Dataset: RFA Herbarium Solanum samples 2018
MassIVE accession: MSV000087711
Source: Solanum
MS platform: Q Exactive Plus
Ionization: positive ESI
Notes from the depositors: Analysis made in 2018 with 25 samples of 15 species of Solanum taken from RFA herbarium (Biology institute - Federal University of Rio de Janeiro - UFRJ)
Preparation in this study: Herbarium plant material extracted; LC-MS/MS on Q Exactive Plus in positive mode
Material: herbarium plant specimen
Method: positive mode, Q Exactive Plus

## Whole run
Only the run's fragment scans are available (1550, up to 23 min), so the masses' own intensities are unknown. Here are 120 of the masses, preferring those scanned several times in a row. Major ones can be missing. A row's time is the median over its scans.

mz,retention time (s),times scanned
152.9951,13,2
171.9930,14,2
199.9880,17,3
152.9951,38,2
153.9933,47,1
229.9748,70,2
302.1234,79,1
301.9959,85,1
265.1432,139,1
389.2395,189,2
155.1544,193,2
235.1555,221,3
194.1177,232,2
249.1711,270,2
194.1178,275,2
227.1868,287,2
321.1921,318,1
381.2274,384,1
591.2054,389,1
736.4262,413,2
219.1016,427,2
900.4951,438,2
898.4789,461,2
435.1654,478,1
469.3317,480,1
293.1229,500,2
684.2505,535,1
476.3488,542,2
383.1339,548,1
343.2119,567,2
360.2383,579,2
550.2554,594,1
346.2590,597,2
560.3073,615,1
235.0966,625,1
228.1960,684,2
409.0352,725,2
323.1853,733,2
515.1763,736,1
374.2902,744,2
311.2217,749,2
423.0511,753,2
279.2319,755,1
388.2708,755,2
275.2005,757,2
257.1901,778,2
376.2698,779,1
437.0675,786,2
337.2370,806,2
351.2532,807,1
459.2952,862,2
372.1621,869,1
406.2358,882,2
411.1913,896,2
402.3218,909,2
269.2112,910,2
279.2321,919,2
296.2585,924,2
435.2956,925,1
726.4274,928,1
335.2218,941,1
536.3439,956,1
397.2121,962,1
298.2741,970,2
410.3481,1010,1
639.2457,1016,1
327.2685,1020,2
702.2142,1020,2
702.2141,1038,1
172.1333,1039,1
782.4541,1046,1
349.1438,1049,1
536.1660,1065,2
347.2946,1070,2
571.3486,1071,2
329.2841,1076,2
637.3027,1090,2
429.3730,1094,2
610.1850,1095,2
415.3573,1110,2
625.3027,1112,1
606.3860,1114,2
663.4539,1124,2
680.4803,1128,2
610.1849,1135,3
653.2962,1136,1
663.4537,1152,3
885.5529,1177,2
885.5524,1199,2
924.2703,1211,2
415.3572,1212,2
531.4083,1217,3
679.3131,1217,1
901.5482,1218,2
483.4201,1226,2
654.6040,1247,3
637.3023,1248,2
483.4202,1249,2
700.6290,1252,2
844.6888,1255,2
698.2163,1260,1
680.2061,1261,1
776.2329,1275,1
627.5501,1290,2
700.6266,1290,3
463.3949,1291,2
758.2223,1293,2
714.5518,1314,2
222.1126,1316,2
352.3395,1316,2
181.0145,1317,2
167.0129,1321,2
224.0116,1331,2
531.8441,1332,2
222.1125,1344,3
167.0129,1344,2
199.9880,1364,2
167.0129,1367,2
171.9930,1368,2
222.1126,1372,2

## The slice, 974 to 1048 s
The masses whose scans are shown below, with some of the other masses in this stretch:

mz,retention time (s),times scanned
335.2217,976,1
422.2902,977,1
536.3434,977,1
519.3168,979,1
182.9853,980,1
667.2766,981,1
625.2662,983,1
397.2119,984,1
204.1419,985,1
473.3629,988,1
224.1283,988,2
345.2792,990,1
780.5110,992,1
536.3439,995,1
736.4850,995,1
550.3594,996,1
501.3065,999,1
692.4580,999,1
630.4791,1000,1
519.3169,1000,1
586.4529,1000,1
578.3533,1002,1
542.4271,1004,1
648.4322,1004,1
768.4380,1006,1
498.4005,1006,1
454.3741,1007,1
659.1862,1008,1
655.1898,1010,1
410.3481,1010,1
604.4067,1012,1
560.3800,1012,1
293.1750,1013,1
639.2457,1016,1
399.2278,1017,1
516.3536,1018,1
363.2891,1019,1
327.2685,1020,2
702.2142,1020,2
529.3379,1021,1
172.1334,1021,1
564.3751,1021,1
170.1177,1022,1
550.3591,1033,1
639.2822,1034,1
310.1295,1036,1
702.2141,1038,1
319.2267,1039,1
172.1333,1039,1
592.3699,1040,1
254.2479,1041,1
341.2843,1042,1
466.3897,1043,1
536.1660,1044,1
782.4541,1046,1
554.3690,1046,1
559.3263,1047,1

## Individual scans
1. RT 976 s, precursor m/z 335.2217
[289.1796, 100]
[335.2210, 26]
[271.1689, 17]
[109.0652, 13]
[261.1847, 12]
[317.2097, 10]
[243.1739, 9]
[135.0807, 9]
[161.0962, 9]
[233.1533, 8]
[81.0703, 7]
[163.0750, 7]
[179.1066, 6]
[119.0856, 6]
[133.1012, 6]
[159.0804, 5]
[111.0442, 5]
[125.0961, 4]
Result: Ion formula C20H31O4+; adduct and structure open. (p = 0.99).
Annotated peaks:
- m/z 81.0703 C6H9+
- m/z 109.0652 C7H9O+
- m/z 111.0442 C6H7O2+
- m/z 119.0856 C9H11+
- m/z 125.0961 C8H13O+
- m/z 133.1012 C10H13+
- m/z 135.0807 C9H11O+
- m/z 159.0804 C11H11O+
- m/z 161.0962 C11H13O+
- m/z 163.0750 C10H11O2+
- m/z 179.1066 C11H15O2+
- m/z 233.1533 C15H21O2+
- m/z 243.1739 C17H23O+
- m/z 261.1847 C17H25O2+
- m/z 271.1689 C18H23O2+
- m/z 289.1796 C18H25O3+
- m/z 335.2210 C20H31O4+ (precursor)

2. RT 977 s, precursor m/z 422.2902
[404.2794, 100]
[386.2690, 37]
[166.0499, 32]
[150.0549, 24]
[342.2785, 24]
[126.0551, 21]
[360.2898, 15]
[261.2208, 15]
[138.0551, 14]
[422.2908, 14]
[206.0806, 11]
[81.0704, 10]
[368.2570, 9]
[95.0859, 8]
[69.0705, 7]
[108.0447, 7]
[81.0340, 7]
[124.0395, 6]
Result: Ion formula C24H40NO5+; adduct and structure open. (p = 0.99).
Annotated peaks:
- m/z 69.0705 C5H9+
- m/z 81.0340 C5H5O+
- m/z 81.0704 C6H9+
- m/z 95.0859 C7H11+
- m/z 108.0447 C6H6NO+
- m/z 124.0395 C6H6NO2+
- m/z 126.0551 C6H8NO2+
- m/z 138.0551 C7H8NO2+
- m/z 150.0549 C8H8NO2+
- m/z 166.0499 C8H8NO3+
- m/z 206.0806 C11H12NO3+
- m/z 261.2208 C18H29O+
- m/z 342.2785 C23H36NO+
- m/z 360.2898 C23H38NO2+
- m/z 386.2690 C24H36NO3+
- m/z 404.2794 C24H38NO4+
- m/z 422.2908 C24H40NO5+ (precursor)

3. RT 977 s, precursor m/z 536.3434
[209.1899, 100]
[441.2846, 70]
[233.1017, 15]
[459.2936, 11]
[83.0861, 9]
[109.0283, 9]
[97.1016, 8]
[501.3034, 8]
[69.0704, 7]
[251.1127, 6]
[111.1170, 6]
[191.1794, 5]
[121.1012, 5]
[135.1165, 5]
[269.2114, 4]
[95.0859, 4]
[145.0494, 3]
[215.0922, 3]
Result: Ion formula C26H50NO10+; adduct and structure open. Another ion of the same compound would help confirm this. (p = 0.92).
Annotated peaks:
- m/z 69.0704 C5H9+
- m/z 83.0861 C6H11+
- m/z 97.1016 C7H13+
- m/z 109.0283 C6H5O2+
- m/z 111.1170 C8H15+
- m/z 121.1012 C9H13+
- m/z 135.1165 C10H15+
- m/z 191.1794 C14H23+
- m/z 209.1899 C14H25O+
- m/z 233.1017 C10H17O6+
- m/z 251.1127 C10H19O7+
- m/z 269.2114 C16H29O3+
- m/z 441.2846 C24H41O7+

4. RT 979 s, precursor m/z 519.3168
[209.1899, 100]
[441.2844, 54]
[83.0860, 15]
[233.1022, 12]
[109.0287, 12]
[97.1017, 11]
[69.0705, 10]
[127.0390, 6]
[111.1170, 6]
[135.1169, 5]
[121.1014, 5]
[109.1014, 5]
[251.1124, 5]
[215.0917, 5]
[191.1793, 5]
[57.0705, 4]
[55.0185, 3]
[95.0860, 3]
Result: Ion C26H47O10+, likely [M+H]+ of C26H46O10; structure open. (p = 0.83).
Annotated peaks:
- m/z 69.0705 C5H9+
- m/z 83.0860 C6H11+
- m/z 97.1017 C7H13+
- m/z 109.0287 C6H5O2+
- m/z 109.1014 C8H13+
- m/z 111.1170 C8H15+
- m/z 121.1014 C9H13+
- m/z 127.0390 C6H7O3+
- m/z 135.1169 C10H15+
- m/z 191.1793 C14H23+
- m/z 209.1899 C14H25O+
- m/z 215.0917 C10H15O5+
- m/z 233.1022 C10H17O6+
- m/z 251.1124 C10H19O7+
- m/z 441.2844 C24H41O7+

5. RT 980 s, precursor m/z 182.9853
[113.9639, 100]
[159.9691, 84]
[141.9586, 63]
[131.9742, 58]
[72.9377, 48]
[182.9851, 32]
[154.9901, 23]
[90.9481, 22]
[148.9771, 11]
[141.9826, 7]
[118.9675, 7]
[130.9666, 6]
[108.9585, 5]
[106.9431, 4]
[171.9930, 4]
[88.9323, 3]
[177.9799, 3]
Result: Likely inorganic or metal-containing ion. (p = 0.80)

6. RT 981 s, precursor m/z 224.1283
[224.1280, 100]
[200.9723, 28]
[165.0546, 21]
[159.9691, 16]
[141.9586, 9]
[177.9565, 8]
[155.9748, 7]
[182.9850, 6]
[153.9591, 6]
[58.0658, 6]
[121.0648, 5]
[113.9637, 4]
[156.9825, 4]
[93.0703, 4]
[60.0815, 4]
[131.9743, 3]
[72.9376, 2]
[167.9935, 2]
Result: Tentative composition C12H18NO3+.

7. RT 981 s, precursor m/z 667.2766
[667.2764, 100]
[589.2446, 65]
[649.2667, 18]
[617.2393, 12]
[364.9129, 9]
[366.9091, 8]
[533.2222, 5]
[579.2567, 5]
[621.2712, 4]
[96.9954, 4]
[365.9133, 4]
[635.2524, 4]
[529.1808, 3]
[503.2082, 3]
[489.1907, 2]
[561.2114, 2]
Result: Ion C37H39N4O8+, likely [M+H]+ of C37H38N4O8; structure open. (p = 0.73). Class: Tetrapyrroles and derivatives.
Annotated peaks:
- m/z 589.2446 C35H33N4O5+
- m/z 617.2393 C36H33N4O6+
- m/z 621.2712 C36H37N4O6+
- m/z 635.2524 C36H35N4O7+
- m/z 649.2667 C37H37N4O7+
- m/z 667.2764 C37H39N4O8+ (precursor)

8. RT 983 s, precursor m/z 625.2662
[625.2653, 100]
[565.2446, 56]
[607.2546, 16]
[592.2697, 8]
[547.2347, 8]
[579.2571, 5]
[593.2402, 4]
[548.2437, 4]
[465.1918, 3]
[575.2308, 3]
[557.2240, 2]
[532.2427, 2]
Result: Ion C35H37N4O7+, likely [M+H]+ of C35H36N4O7; structure open. (p = 0.76).
Annotated peaks:
- m/z 547.2347 C33H31N4O4+
- m/z 565.2446 C33H33N4O5+
- m/z 575.2308 C34H31N4O5+
- m/z 593.2402 C34H33N4O6+
- m/z 607.2546 C35H35N4O6+
- m/z 625.2653 C35H37N4O7+ (precursor)

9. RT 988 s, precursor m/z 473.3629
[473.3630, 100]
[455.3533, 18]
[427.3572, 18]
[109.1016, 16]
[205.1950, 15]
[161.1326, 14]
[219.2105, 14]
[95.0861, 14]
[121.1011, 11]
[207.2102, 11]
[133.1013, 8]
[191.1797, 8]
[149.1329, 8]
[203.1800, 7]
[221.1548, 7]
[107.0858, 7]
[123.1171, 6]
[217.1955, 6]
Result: Ion formula C30H49O4+; adduct and structure open. (p = 1.00).
Annotated peaks:
- m/z 95.0861 C7H11+
- m/z 107.0858 C8H11+
- m/z 109.1016 C8H13+
- m/z 121.1011 C9H13+
- m/z 123.1171 C9H15+
- m/z 133.1013 C10H13+
- m/z 149.1329 C11H17+
- m/z 161.1326 C12H17+
- m/z 191.1797 C14H23+
- m/z 203.1800 C15H23+
- m/z 205.1950 C15H25+
- m/z 207.2102 C15H27+
- m/z 217.1955 C16H25+
- m/z 219.2105 C16H27+
- m/z 427.3572 C29H47O2+
- m/z 455.3533 C30H47O3+
- m/z 473.3630 C30H49O4+ (precursor)

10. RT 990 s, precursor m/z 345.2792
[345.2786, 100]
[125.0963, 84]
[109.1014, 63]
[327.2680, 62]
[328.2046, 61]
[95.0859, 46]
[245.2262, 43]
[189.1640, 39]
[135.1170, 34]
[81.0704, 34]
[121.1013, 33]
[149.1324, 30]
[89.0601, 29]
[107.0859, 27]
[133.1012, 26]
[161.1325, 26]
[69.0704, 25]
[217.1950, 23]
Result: Ion formula C23H37O2+; adduct and structure open. (p = 0.98).
Annotated peaks:
- m/z 69.0704 C5H9+
- m/z 81.0704 C6H9+
- m/z 95.0859 C7H11+
- m/z 107.0859 C8H11+
- m/z 109.1014 C8H13+
- m/z 121.1013 C9H13+
- m/z 125.0963 C8H13O+
- m/z 133.1012 C10H13+
- m/z 135.1170 C10H15+
- m/z 149.1324 C11H17+
- m/z 161.1325 C12H17+
- m/z 189.1640 C14H21+
- m/z 217.1950 C16H25+
- m/z 245.2262 C18H29+
- m/z 327.2680 C23H35O+
- m/z 345.2786 C23H37O2+ (precursor)

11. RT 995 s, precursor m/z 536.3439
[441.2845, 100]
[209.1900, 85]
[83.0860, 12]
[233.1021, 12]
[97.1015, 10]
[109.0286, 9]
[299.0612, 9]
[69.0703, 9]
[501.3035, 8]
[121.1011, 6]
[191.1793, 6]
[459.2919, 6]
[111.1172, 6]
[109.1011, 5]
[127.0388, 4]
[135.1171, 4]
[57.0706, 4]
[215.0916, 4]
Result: Ranked ion formulas (unconfirmed): C26H50NO10+ 0.61. Assuming C26H50NO10+: assigned ions: 441.2845 C24H41O7+, 233.1021 C10H17O6+, 215.0916 C10H15O5+, 209.1900 C14H25O+, 191.1793 C14H23+, 135.1171 C10H15+, 127.0388 C6H7O3+, 121.1011 C9H13+, 111.1172 C8H15+, 109.1011 C8H13+, 109.0286 C6H5O2+, 97.1015 C7H13+, 83.0860 C6H11+, 69.0703 C5H9+, 57.0706 C4H9+. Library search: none.

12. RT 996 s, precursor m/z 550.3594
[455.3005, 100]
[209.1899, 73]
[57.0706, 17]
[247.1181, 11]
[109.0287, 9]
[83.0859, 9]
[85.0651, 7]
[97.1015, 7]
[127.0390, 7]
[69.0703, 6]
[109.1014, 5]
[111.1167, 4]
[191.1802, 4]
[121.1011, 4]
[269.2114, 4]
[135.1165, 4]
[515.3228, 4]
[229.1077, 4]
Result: Ranked ion formulas (unconfirmed): C27H52NO10+ 0.73. Assuming C27H52NO10+: fragment formulas: 455.3005 C25H43O7+, 247.1181 C11H19O6+, 209.1899 C14H25O+, 191.1802 C14H23+, 127.0390 C6H7O3+, 121.1011 C9H13+, 111.1167 C8H15+, 109.1014 C8H13+, 109.0287 C6H5O2+, 97.1015 C7H13+, 85.0651 C5H9O+, 83.0859 C6H11+, 69.0703 C5H9+, 57.0706 C4H9+. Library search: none.

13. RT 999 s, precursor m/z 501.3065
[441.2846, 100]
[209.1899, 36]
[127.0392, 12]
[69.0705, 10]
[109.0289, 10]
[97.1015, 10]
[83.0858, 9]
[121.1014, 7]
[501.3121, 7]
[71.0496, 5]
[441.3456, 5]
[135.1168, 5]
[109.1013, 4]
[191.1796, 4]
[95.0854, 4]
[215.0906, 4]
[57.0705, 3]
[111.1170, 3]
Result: Tentative composition C26H45O9+. Another ion of the same compound would help confirm this. (p = 0.89).
Annotated peaks:
- m/z 69.0705 C5H9+
- m/z 71.0496 C4H7O+
- m/z 83.0858 C6H11+
- m/z 97.1015 C7H13+
- m/z 109.0289 C6H5O2+
- m/z 109.1013 C8H13+
- m/z 121.1014 C9H13+
- m/z 127.0392 C6H7O3+
- m/z 135.1168 C10H15+
- m/z 209.1899 C14H25O+
- m/z 441.2846 C24H41O7+
- m/z 501.3121 C26H45O9+ (precursor)

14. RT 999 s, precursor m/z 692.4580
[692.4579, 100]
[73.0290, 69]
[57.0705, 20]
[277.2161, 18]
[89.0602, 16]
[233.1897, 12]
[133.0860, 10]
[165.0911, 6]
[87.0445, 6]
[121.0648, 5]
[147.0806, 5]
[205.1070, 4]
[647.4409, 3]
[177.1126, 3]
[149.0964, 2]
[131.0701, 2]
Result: Ion C35H66NO12+, likely [M+NH4]+ of C35H62O12; structure open. (p = 0.92). Class: Benzene and substituted derivatives.
Annotated peaks:
- m/z 57.0705 C4H9+
- m/z 73.0290 C3H5O2+
- m/z 87.0445 C4H7O2+
- m/z 89.0602 C4H9O2+
- m/z 121.0648 C8H9O+
- m/z 133.0860 C6H13O3+
- m/z 147.0806 C10H11O+
- m/z 165.0911 C10H13O2+
- m/z 205.1070 C9H17O5+
- m/z 233.1897 C16H25O+
- m/z 277.2161 C18H29O2+
- m/z 692.4579 C35H66NO12+ (precursor)
Ranked candidates for C35H62O12 [M+NH4]+:
- CC(C)(C)CC(C)(C)c1ccc(OCCOCCOCCOCCOCCOCCOCCOCCOCCOCCOC=O)cc1 (in silico): 15%
- other: 85%

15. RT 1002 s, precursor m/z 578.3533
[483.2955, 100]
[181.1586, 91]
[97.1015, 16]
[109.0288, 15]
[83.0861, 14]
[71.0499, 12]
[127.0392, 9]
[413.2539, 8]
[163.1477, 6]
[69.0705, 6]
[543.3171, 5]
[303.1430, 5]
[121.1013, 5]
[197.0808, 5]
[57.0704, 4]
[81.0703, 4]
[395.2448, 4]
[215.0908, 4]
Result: Fragments with one fitting formula: 127.0392 C6H7O3+, 121.1013 C9H13+, 109.0288 C6H5O2+, 97.1015 C7H13+. No confident formula. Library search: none.

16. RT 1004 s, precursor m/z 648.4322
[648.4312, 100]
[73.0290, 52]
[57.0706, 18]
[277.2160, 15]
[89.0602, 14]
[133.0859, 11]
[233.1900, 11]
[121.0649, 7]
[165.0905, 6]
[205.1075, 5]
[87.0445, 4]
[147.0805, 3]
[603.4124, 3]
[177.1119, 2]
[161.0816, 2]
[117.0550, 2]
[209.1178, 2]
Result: Ion C33H62NO11+, likely [M+NH4]+ of C33H58O11; structure open. (p = 0.93). Class: Benzene and substituted derivatives.
Annotated peaks:
- m/z 57.0706 C4H9+
- m/z 73.0290 C3H5O2+
- m/z 87.0445 C4H7O2+
- m/z 89.0602 C4H9O2+
- m/z 121.0649 C8H9O+
- m/z 133.0859 C6H13O3+
- m/z 147.0805 C10H11O+
- m/z 165.0905 C10H13O2+
- m/z 177.1119 C8H17O4+
- m/z 205.1075 C9H17O5+
- m/z 233.1900 C16H25O+
- m/z 277.2160 C18H29O2+
- m/z 603.4124 C32H59O10+
- m/z 648.4312 C33H62NO11+ (precursor)
Ranked candidates for C33H58O11 [M+NH4]+:
- CC(C)(C)CC(C)(C)c1ccc(OCCOCCOCCOCCOCCOCCOCCOCCOCCOC=O)cc1 (in silico): 16%
- other: 84%

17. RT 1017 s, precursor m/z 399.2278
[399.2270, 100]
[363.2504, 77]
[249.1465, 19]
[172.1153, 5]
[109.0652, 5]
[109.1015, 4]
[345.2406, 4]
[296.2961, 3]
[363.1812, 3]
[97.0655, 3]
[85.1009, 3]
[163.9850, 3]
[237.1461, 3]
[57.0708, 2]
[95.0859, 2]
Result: Neutral losses: HCl to 363.2504. Fragments with one fitting formula: 109.1015 C8H13+, 109.0652 C7H9O+. No confident formula. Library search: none.

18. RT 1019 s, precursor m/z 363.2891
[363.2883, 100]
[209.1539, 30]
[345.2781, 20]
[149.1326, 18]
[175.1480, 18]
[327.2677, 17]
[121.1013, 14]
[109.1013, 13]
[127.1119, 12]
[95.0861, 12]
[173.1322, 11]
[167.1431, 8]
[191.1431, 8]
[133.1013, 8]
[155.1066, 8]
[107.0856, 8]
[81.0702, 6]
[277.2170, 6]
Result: Tentative composition C23H39O3+. (p = 0.87).
Annotated peaks:
- m/z 81.0702 C6H9+
- m/z 95.0861 C7H11+
- m/z 107.0856 C8H11+
- m/z 109.1013 C8H13+
- m/z 121.1013 C9H13+
- m/z 127.1119 C8H15O+
- m/z 133.1013 C10H13+
- m/z 149.1326 C11H17+
- m/z 155.1066 C9H15O2+
- m/z 167.1431 C11H19O+
- m/z 173.1322 C13H17+
- m/z 175.1480 C13H19+
- m/z 191.1431 C13H19O+
- m/z 209.1539 C13H21O2+
- m/z 277.2170 C18H29O2+
- m/z 327.2677 C23H35O+
- m/z 345.2781 C23H37O2+
- m/z 363.2883 C23H39O3+ (precursor)

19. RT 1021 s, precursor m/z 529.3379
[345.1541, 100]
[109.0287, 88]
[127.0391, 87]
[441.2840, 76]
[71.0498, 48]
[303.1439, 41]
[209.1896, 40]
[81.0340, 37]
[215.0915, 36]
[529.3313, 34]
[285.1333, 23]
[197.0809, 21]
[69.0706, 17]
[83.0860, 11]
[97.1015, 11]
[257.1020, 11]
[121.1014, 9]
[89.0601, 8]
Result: Ion formula C28H49O9+; adduct and structure open. (p = 0.94).
Annotated peaks:
- m/z 69.0706 C5H9+
- m/z 71.0498 C4H7O+
- m/z 81.0340 C5H5O+
- m/z 83.0860 C6H11+
- m/z 89.0601 C4H9O2+
- m/z 97.1015 C7H13+
- m/z 109.0287 C6H5O2+
- m/z 121.1014 C9H13+
- m/z 127.0391 C6H7O3+
- m/z 197.0809 C10H13O4+
- m/z 209.1896 C14H25O+
- m/z 215.0915 C10H15O5+
- m/z 257.1020 C12H17O6+
- m/z 285.1333 C14H21O6+
- m/z 303.1439 C14H23O7+
- m/z 345.1541 C16H25O8+
- m/z 441.2840 C24H41O7+
- m/z 529.3313 C28H49O9+ (precursor)

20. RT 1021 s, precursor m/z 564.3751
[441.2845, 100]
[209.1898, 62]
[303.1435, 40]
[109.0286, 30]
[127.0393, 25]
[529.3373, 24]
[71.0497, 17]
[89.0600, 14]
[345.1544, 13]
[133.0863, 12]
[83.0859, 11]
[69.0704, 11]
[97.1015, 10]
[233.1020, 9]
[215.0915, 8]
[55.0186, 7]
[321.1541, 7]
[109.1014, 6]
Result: Neutral losses: H2O + NH3 to 529.3373. Fragments with one fitting formula: 133.0863 C6H13O3+, 127.0393 C6H7O3+, 109.1014 C8H13+, 109.0286 C6H5O2+, 97.1015 C7H13+, 89.0600 C4H9O2+, 83.0859 C6H11+. No confident formula. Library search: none.

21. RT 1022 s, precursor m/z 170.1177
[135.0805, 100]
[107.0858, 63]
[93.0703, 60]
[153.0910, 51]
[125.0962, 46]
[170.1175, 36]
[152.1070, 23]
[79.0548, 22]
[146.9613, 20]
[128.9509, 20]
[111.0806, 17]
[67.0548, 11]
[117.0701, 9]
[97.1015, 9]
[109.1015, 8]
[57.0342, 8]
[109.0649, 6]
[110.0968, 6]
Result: Ion formula C9H16NO2+; adduct and structure open. (p = 1.00).
Annotated peaks:
- m/z 57.0342 C3H5O+
- m/z 67.0548 C5H7+
- m/z 79.0548 C6H7+
- m/z 93.0703 C7H9+
- m/z 97.1015 C7H13+
- m/z 107.0858 C8H11+
- m/z 109.0649 C7H9O+
- m/z 109.1015 C8H13+
- m/z 110.0968 C7H12N+
- m/z 111.0806 C7H11O+
- m/z 117.0701 C9H9+
- m/z 125.0962 C8H13O+
- m/z 135.0805 C9H11O+
- m/z 152.1070 C9H14NO+
- m/z 153.0910 C9H13O2+
- m/z 170.1175 C9H16NO2+ (precursor)

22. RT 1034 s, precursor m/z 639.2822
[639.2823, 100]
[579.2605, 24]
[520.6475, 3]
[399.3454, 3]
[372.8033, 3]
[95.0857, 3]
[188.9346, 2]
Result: Neutral losses: C2H4O2 to 579.2605. Fragments with one fitting formula: 95.0857 C7H11+. No confident formula. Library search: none.

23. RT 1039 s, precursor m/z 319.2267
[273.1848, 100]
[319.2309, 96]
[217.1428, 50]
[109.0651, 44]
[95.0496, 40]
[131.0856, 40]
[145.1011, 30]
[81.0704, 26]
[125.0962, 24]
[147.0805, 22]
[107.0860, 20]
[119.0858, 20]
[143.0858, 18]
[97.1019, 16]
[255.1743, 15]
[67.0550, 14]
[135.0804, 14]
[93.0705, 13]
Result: Neutral losses: C2H6O to 273.1848. Fragments with one fitting formula: 145.1011 C11H13+, 143.0858 C11H11+, 135.0804 C9H11O+, 131.0856 C10H11+, 125.0962 C8H13O+, 119.0858 C9H11+, 109.0651 C7H9O+, 107.0860 C8H11+, 95.0496 C6H7O+. No confident formula. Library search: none.

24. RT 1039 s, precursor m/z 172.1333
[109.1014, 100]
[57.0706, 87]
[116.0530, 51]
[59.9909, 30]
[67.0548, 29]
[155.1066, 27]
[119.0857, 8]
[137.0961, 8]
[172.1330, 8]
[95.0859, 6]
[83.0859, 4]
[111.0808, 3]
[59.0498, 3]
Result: Ion C9H18NO2+, likely [M+NH4]+ of C9H14O2; structure open. (p = 0.83).
Annotated peaks:
- m/z 57.0706 C4H9+
- m/z 67.0548 C5H7+
- m/z 83.0859 C6H11+
- m/z 95.0859 C7H11+
- m/z 109.1014 C8H13+
- m/z 119.0857 C9H11+
- m/z 137.0961 C9H13O+
- m/z 155.1066 C9H15O2+
- m/z 172.1330 C9H18NO2+ (precursor)

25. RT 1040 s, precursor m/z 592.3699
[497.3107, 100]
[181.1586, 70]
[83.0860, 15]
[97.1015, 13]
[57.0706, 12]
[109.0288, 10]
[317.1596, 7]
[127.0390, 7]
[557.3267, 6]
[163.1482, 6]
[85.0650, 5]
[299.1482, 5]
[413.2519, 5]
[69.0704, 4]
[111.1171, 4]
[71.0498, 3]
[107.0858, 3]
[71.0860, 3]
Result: Ranked ion formulas (unconfirmed): C29H54NO11+ 0.66. Assuming C29H54NO11+: assigned product ions: 497.3107 C27H45O8+, 317.1596 C15H25O7+, 299.1482 C15H23O6+, 181.1586 C12H21O+, 163.1482 C12H19+, 127.0390 C6H7O3+, 109.0288 C6H5O2+, 97.1015 C7H13+, 85.0650 C5H9O+, 83.0860 C6H11+, 57.0706 C4H9+. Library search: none.

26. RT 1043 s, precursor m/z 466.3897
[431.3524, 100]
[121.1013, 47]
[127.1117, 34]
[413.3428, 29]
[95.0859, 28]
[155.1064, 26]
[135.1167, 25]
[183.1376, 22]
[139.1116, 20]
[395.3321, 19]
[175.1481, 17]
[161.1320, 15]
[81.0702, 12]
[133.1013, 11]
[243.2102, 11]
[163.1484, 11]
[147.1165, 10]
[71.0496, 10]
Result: Tentative composition C28H52NO4+. (p = 0.86).
Annotated peaks:
- m/z 71.0496 C4H7O+
- m/z 81.0702 C6H9+
- m/z 95.0859 C7H11+
- m/z 121.1013 C9H13+
- m/z 127.1117 C8H15O+
- m/z 133.1013 C10H13+
- m/z 135.1167 C10H15+
- m/z 139.1116 C9H15O+
- m/z 147.1165 C11H15+
- m/z 155.1064 C9H15O2+
- m/z 161.1320 C12H17+
- m/z 163.1484 C12H19+
- m/z 175.1481 C13H19+
- m/z 183.1376 C11H19O2+
- m/z 243.2102 C18H27+
- m/z 395.3321 C28H43O+
- m/z 413.3428 C28H45O2+
- m/z 431.3524 C28H47O3+

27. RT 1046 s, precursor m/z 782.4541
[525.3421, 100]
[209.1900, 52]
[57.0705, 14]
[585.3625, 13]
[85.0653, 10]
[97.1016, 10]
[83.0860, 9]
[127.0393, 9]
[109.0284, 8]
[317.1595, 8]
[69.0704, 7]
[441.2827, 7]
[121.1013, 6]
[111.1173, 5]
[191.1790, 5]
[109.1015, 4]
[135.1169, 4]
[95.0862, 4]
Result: Fragments with one fitting formula: 127.0393 C6H7O3+, 121.1013 C9H13+, 111.1173 C8H15+, 109.0284 C6H5O2+, 97.1016 C7H13+, 83.0860 C6H11+, 69.0704 C5H9+. No confident formula. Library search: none.

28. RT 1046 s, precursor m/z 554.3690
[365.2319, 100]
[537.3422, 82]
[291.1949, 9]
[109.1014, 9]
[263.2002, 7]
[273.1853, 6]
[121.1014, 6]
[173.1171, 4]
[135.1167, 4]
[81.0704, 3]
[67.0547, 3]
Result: Tentative composition C30H52NO8+. (p = 0.60).
Annotated peaks:
- m/z 109.1014 C8H13+
- m/z 121.1014 C9H13+
- m/z 173.1171 C9H17O3+
- m/z 263.2002 C17H27O2+
- m/z 273.1853 C18H25O2+
- m/z 291.1949 C18H27O3+
- m/z 365.2319 C21H33O5+
- m/z 537.3422 C30H49O8+

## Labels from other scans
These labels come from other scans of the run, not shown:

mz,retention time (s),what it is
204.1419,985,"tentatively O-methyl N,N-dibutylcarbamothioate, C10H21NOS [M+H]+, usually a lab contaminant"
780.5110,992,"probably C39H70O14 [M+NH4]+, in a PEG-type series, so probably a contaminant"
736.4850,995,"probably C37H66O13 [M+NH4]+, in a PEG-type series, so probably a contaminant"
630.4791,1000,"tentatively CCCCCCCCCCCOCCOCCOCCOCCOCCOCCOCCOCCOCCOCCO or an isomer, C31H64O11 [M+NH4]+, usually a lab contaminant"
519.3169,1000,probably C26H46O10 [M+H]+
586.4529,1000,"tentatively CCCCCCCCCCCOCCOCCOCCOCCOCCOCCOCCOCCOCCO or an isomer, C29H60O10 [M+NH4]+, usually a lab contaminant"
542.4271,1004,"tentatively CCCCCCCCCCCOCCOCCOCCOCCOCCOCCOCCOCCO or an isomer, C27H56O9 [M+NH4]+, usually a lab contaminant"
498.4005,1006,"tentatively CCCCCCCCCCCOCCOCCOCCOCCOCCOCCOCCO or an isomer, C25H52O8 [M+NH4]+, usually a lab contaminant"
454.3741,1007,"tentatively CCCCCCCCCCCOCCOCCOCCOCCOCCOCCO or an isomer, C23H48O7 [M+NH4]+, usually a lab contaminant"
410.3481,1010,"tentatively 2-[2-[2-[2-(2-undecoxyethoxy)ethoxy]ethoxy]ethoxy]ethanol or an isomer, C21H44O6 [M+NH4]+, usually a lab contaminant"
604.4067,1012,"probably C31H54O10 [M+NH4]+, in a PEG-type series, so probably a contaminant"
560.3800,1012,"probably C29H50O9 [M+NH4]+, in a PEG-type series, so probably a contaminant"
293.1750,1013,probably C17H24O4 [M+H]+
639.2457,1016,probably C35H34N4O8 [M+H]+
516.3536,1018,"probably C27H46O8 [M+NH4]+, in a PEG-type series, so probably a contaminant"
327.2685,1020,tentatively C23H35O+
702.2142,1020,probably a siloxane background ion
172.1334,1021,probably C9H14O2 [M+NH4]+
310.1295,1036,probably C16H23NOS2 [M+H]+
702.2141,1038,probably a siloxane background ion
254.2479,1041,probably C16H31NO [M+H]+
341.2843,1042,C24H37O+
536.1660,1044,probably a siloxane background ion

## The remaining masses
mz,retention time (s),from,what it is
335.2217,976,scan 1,C20H31O4+
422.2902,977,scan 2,C24H40NO5+
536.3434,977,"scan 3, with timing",probably [M+NH4]+ of the molecule that gives 519.3168 (C26H46O10)
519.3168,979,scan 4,probably C26H46O10 [M+H]+
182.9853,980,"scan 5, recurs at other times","probably an inorganic or metal-containing ion (perhaps background, or a peak's tail)"
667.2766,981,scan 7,probably C37H38N4O8 [M+H]+
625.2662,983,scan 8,probably C35H36N4O7 [M+H]+
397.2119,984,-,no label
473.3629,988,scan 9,C30H49O4+
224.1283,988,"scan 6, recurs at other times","tentatively C12H18NO3+ (perhaps background, or a peak's tail)"
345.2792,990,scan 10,C23H37O2+
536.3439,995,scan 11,no label
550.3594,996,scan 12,no label
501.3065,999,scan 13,tentatively C26H45O9+
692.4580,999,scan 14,"probably C35H62O12 [M+NH4]+, in a PEG-type series, so probably a contaminant"
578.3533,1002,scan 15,no label
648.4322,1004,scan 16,"probably C33H58O11 [M+NH4]+, in a PEG-type series, so probably a contaminant"
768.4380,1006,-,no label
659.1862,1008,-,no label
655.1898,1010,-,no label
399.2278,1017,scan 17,no label
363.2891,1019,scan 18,tentatively C23H39O3+
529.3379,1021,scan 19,C28H49O9+
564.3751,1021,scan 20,no label
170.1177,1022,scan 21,C9H16NO2+
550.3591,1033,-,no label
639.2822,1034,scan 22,no label
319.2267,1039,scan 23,no label
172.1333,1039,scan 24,probably C9H14O2 [M+NH4]+
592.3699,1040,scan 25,no label
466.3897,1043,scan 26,tentatively C28H52NO4+
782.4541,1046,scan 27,no label
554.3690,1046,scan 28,tentatively C30H52NO8+
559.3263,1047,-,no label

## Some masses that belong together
- At 979 s, 2 masses probably come from one molecule, C26H46O10: 519.3168 [M+H]+ and 536.3434 [M+NH4]+.